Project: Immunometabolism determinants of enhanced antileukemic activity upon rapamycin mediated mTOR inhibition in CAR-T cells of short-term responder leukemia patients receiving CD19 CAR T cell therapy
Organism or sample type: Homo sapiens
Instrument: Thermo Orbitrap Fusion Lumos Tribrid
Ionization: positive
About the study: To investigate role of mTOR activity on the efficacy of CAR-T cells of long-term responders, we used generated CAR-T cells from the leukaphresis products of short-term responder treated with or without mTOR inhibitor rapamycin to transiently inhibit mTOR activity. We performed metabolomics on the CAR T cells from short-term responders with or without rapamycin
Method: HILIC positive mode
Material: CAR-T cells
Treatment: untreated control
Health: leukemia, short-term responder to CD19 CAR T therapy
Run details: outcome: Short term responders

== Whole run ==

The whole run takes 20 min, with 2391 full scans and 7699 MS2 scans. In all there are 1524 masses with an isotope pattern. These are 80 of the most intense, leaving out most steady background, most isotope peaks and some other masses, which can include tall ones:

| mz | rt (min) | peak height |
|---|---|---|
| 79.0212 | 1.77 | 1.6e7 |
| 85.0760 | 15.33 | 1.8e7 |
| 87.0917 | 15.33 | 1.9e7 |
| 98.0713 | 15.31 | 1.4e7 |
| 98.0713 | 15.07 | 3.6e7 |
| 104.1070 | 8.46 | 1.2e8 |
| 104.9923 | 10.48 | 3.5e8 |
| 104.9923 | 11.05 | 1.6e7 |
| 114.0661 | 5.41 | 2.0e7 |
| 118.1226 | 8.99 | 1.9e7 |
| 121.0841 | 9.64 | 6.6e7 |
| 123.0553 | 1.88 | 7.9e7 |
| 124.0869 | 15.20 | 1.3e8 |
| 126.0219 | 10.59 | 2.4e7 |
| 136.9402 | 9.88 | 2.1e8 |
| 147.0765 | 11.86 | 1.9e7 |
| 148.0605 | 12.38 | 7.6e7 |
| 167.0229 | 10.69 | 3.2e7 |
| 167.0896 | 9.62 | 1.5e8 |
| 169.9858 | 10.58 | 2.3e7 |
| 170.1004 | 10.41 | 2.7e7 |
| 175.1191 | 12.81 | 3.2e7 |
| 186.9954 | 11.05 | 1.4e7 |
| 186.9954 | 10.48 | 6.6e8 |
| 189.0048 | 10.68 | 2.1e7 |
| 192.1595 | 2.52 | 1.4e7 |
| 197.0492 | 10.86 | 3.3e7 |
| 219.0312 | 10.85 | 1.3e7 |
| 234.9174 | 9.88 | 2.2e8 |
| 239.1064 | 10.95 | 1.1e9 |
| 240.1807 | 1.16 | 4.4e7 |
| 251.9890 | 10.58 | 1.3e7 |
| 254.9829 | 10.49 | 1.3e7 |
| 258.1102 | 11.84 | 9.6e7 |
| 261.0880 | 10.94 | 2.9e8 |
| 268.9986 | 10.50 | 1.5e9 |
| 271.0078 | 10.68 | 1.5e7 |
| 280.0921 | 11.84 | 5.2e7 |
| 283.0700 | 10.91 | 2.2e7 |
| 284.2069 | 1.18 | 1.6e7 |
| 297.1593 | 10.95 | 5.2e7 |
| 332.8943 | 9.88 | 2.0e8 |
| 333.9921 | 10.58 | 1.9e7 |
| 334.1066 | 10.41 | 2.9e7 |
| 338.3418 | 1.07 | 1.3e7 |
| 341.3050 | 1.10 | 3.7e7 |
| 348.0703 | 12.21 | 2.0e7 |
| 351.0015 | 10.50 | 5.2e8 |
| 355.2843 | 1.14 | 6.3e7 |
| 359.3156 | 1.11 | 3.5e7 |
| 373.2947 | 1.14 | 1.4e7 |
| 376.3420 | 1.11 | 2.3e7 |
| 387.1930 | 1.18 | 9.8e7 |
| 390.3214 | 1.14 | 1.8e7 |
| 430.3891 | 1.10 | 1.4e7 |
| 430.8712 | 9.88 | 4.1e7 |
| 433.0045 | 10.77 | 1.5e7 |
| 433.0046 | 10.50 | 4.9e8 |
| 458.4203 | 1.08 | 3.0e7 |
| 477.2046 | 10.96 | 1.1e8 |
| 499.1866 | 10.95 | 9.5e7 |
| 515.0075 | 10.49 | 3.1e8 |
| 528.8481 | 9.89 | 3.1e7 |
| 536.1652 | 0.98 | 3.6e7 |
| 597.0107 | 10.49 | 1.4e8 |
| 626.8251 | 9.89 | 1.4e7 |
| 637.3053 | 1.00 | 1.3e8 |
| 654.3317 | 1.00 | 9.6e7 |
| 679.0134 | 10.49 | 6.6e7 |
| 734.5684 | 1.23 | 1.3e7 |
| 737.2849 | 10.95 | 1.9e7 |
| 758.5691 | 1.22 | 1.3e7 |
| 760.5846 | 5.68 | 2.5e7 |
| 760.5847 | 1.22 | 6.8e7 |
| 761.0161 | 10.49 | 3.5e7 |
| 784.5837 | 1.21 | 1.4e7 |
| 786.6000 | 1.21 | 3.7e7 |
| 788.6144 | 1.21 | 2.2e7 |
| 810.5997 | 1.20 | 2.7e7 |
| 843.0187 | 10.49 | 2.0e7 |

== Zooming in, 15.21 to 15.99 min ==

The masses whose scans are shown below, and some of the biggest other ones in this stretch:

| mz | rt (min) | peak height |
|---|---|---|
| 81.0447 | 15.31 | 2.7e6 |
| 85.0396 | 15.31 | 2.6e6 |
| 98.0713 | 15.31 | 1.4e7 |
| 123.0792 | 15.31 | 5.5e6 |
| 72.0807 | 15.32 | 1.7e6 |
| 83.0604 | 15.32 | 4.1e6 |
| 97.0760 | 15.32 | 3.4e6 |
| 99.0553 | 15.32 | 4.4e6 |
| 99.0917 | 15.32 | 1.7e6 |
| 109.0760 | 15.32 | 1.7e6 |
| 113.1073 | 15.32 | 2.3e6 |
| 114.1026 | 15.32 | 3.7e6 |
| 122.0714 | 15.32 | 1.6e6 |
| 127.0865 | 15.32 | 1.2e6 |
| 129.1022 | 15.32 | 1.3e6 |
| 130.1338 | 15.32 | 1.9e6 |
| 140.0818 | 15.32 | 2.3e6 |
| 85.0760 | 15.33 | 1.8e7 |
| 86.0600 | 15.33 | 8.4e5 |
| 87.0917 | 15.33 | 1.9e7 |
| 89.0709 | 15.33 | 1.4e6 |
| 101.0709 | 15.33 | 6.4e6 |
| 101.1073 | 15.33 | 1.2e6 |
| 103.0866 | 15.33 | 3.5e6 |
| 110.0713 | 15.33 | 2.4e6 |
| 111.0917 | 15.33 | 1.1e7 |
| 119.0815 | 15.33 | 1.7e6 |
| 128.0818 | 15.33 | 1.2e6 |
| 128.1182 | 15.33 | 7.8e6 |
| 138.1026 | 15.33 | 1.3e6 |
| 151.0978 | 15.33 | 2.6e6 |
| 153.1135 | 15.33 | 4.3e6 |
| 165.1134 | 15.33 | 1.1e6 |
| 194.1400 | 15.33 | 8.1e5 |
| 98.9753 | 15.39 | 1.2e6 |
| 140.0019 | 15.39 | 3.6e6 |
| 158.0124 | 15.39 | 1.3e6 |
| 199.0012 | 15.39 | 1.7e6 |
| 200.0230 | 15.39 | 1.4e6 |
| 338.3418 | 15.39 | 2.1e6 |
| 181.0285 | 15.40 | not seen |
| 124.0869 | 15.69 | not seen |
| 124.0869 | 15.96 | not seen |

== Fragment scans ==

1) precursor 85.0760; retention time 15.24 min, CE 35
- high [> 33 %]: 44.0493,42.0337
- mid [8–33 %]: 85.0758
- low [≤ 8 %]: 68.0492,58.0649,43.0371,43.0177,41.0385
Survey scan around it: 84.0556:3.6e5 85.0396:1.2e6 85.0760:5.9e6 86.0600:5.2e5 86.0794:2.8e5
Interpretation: Composition C4H9N2+; not identified further.
Annotated peaks: 85.0758 = C4H9N2+ (precursor) | 68.0492 = C4H6N+ loss of NH3 | 44.0493 = C2H6N+ loss of C2H3N | 42.0337 = C2H4N+ loss of C2H5N

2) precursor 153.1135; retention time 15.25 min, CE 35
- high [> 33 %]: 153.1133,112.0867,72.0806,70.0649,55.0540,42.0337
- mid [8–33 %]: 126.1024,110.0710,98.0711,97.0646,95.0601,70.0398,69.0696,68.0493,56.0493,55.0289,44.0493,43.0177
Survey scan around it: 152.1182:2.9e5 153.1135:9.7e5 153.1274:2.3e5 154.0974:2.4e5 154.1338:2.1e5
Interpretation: Composition C7H13N4+; not identified further.
Annotated peaks: 153.1133 = C7H13N4+ (precursor) | 126.1024 = C6H12N3+ loss of HCN | 112.0867 = C5H10N3+ loss of C2H3N | 110.0710 = C5H8N3+ loss of C2H5N | 98.0711 = C4H8N3+ loss of C3H5N | 95.0601 = C5H7N2+ loss of C2H6N2 | 72.0806 = C4H10N+ loss of C3H3N3 | 70.0649 = C4H8N+ loss of C3H5N3 | 69.0696 = C5H9+ loss of C2H4N4 | 68.0493 = C4H6N+ loss of C3H7N3 | 56.0493 = C3H6N+ loss of C4H7N3 | 55.0540 = C4H7+ loss of C3H6N4 | 55.0289 = C2H3N2+ loss of C5H10N2 | 44.0493 = C2H6N+ loss of C5H7N3 | 42.0337 = C2H4N+ loss of C5H9N3

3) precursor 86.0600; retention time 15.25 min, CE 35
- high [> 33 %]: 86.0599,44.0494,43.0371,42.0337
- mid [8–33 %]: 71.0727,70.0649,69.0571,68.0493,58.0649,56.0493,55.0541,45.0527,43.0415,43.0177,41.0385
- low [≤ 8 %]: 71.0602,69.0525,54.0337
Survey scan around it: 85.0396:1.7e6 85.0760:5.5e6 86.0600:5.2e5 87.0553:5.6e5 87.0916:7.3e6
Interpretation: Likely formula C4H7NO ([M+H]+, ion C4H8NO+). The spectrum may be mixed.
Annotated peaks: 86.0599 = C4H8NO+ (precursor) | 68.0493 = C4H6N+ loss of H2O | 58.0649 = C3H8N+ loss of CO | 56.0493 = C3H6N+ loss of CH2O | 54.0337 = C3H4N+ loss of CH4O | 44.0494 = C2H6N+ loss of C2H2O | 43.0177 = C2H3O+ loss of C2H5N | 42.0337 = C2H4N+ loss of C2H4O | 41.0385 = C3H5+ loss of CH3NO

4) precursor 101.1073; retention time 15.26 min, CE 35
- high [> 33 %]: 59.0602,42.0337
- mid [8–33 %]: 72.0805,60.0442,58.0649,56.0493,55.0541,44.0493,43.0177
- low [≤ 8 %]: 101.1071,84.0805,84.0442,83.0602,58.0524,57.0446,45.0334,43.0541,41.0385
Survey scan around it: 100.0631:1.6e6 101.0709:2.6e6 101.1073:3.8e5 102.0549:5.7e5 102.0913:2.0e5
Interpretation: Likely formula C5H12N2 ([M+H]+, ion C5H13N2+).
Annotated peaks: 101.1071 = C5H13N2+ (precursor) | 72.0805 = C4H10N+ loss of CH3N | 59.0602 = C2H7N2+ loss of C3H6 | 58.0649 = C3H8N+ loss of C2H5N | 57.0446 = C2H5N2+ loss of C3H8 | 56.0493 = C3H6N+ loss of C2H7N | 55.0541 = C4H7+ loss of CH6N2 | 44.0493 = C2H6N+ loss of C3H7N | 42.0337 = C2H4N+ loss of C3H9N

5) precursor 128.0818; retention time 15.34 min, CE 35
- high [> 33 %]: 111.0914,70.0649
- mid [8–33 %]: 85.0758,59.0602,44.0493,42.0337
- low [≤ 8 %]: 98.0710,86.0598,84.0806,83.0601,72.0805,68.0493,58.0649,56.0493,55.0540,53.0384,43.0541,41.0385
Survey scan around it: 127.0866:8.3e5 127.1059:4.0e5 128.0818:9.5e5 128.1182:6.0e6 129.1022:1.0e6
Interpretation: Best ion formula, uncertain: C5H10N3O+. The spectrum may be mixed.
Annotated peaks: 85.0758 = C4H9N2+ loss of HNCO | 83.0601 = C4H7N2+ loss of CH3NO | 70.0649 = C4H8N+ loss of CH2N2O | 68.0493 = C4H6N+ loss of CH4N2O | 59.0602 = C2H7N2+ loss of C3H3NO | 58.0649 = C3H8N+ loss of C2H2N2O | 44.0493 = C2H6N+ loss of C3H4N2O | 43.0541 = C3H7+ loss of C2H3N3O | 42.0337 = C2H4N+ loss of C3H6N2O | 41.0385 = C3H5+ loss of C2H5N3O

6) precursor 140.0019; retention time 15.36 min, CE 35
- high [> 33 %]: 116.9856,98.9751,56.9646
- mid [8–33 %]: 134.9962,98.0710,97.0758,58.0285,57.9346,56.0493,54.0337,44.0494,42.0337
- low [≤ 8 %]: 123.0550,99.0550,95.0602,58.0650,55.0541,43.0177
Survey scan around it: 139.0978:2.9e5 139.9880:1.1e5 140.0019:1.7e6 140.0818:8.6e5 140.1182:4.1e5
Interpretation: Likely inorganic or metal-containing ion. A better scan would help confirm this.

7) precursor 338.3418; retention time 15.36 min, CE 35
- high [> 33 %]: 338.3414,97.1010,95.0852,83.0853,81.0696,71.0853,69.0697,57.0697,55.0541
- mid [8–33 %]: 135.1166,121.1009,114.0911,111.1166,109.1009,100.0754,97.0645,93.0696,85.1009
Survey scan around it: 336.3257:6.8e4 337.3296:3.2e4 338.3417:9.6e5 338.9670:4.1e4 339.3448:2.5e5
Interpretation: Likely formula C22H43NO ([M+H]+, ion C22H44NO+).
Annotated peaks: 338.3414 = C22H44NO+ (precursor) | 135.1166 = C10H15+ | 121.1009 = C9H13+ | 114.0911 = C6H12NO+ | 111.1166 = C8H15+ | 109.1009 = C8H13+ | 100.0754 = C5H10NO+ | 97.1010 = C7H13+ | 97.0645 = C6H9O+ | 95.0852 = C7H11+ | 93.0696 = C7H9+ | 85.1009 = C6H13+ | 83.0853 = C6H11+ | 81.0696 = C6H9+ | 71.0853 = C5H11+ | 69.0697 = C5H9+ | 57.0697 = C4H9+ | 55.0541 = C4H7+

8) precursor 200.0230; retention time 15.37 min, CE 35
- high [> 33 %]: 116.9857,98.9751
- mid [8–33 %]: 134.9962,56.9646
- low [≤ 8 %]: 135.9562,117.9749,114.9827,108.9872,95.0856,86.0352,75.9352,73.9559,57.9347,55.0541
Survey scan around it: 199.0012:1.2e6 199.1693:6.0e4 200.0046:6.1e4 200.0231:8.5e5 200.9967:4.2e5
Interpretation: Likely inorganic or metal-containing ion.

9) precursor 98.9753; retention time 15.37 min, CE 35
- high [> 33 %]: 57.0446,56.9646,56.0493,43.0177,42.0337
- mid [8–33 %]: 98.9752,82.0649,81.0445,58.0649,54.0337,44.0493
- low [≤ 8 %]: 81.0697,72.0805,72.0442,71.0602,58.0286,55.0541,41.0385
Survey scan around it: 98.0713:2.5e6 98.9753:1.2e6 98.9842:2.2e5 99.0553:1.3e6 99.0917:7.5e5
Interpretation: Mass differences fit C2H2O to 56.9646. The spectrum may be mixed.

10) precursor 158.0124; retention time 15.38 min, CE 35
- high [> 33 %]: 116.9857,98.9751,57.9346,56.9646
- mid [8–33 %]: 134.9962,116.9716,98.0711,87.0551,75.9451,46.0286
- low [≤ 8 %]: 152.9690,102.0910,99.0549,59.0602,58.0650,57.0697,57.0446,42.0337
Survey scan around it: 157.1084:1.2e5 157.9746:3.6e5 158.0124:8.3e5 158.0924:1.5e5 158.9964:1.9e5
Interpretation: Likely inorganic or metal-containing ion.

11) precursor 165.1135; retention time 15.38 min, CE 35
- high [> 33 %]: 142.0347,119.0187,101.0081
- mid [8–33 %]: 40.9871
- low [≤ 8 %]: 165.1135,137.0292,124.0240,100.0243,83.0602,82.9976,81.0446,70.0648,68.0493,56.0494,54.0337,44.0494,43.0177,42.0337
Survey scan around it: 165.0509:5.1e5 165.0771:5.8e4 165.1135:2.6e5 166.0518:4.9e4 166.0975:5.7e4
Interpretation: Composition C8H13N4+; not identified further. This ion alone may not settle the call. Some main peaks are unassigned, so the spectrum may be mixed. The spectrum may be mixed.

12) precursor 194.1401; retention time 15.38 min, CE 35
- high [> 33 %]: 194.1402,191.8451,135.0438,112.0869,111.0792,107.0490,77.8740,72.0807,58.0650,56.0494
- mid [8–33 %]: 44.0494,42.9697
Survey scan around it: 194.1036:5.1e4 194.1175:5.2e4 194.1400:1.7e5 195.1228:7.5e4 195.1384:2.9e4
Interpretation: Composition C9H16N5+; not identified further. This ion alone may not settle the call.

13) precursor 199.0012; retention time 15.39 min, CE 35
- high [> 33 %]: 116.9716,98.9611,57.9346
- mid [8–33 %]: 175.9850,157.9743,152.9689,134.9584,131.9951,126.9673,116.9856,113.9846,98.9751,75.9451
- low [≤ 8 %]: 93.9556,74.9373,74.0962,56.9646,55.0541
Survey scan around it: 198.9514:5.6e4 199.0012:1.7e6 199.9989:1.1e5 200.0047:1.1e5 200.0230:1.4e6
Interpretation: Likely inorganic or metal-containing ion.

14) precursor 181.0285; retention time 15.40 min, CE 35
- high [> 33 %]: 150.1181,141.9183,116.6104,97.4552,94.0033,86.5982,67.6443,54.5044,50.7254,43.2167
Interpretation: Likely inorganic or metal-containing ion. A better scan would help confirm this.

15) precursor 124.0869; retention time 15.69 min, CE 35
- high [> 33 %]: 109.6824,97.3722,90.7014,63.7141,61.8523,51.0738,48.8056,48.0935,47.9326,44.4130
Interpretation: Best ion formula, uncertain: C6H10N3+. A better scan would help confirm this. Some main peaks are unassigned, so the spectrum may be mixed.

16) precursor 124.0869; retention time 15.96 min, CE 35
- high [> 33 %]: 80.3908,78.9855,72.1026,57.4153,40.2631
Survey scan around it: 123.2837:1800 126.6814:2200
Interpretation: Composition C6H10N3+; not identified further. A better scan would help confirm this. Some main peaks are unassigned, so the spectrum may be mixed.

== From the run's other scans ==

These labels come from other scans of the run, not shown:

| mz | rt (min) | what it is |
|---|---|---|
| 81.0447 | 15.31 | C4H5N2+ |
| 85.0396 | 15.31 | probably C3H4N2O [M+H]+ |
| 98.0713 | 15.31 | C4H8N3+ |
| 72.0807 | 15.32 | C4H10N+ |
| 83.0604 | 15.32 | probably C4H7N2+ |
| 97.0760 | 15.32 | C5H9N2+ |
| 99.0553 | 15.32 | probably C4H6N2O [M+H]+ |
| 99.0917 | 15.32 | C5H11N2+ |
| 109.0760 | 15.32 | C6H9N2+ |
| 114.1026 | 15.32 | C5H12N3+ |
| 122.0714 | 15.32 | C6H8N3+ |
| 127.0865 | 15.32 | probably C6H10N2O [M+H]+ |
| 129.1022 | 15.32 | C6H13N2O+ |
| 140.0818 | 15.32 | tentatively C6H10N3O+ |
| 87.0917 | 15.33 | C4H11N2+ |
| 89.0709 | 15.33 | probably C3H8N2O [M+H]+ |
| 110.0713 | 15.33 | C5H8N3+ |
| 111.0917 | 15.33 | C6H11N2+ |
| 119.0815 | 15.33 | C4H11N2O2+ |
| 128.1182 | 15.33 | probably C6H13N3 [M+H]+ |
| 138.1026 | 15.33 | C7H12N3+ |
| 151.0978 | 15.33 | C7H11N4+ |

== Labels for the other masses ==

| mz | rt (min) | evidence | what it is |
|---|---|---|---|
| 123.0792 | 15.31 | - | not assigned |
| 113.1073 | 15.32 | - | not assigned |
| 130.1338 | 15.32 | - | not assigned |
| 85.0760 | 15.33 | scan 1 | C4H9N2+ |
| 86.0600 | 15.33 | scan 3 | probably C4H7NO [M+H]+ (the spectrum may be mixed) |
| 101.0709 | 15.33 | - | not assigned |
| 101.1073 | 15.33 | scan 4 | probably C5H12N2 [M+H]+ |
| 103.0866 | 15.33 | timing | probably [M+NH4]+ of the molecule that gives 86.0600 (C4H7NO) |
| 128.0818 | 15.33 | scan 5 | tentatively C5H10N3O+ (the spectrum may be mixed) |
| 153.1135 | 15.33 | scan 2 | C7H13N4+ |
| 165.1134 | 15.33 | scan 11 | probably C8H13N4+ (the spectrum may be mixed) |
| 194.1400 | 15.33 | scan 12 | probably C9H16N5+ |
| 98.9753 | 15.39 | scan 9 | not assigned |
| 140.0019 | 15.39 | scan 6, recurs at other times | probably an inorganic or metal-containing ion (perhaps background, or a peak's tail) |
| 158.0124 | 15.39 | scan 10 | probably an inorganic or metal-containing ion |
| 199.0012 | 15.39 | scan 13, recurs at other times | probably an inorganic or metal-containing ion (perhaps background, or a peak's tail) |
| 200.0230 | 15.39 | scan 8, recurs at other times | probably an inorganic or metal-containing ion (perhaps background, or a peak's tail) |
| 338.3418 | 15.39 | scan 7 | probably C22H43NO [M+H]+ |
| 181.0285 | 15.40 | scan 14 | probably an inorganic or metal-containing ion (not in the survey scan, so doubtful) |
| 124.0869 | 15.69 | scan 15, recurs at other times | tentatively C6H10N3+ (the spectrum may be mixed) (not in the survey scan, so doubtful) (perhaps background, or a peak's tail) |
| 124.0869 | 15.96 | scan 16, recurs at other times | probably C6H10N3+ (the spectrum may be mixed) (not in the survey scan, so doubtful) (perhaps background, or a peak's tail) |

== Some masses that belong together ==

- At 15.33 min, 2 masses probably come from one molecule, C4H7NO: 86.0600 [M+H]+ and 103.0866 [M+NH4]+.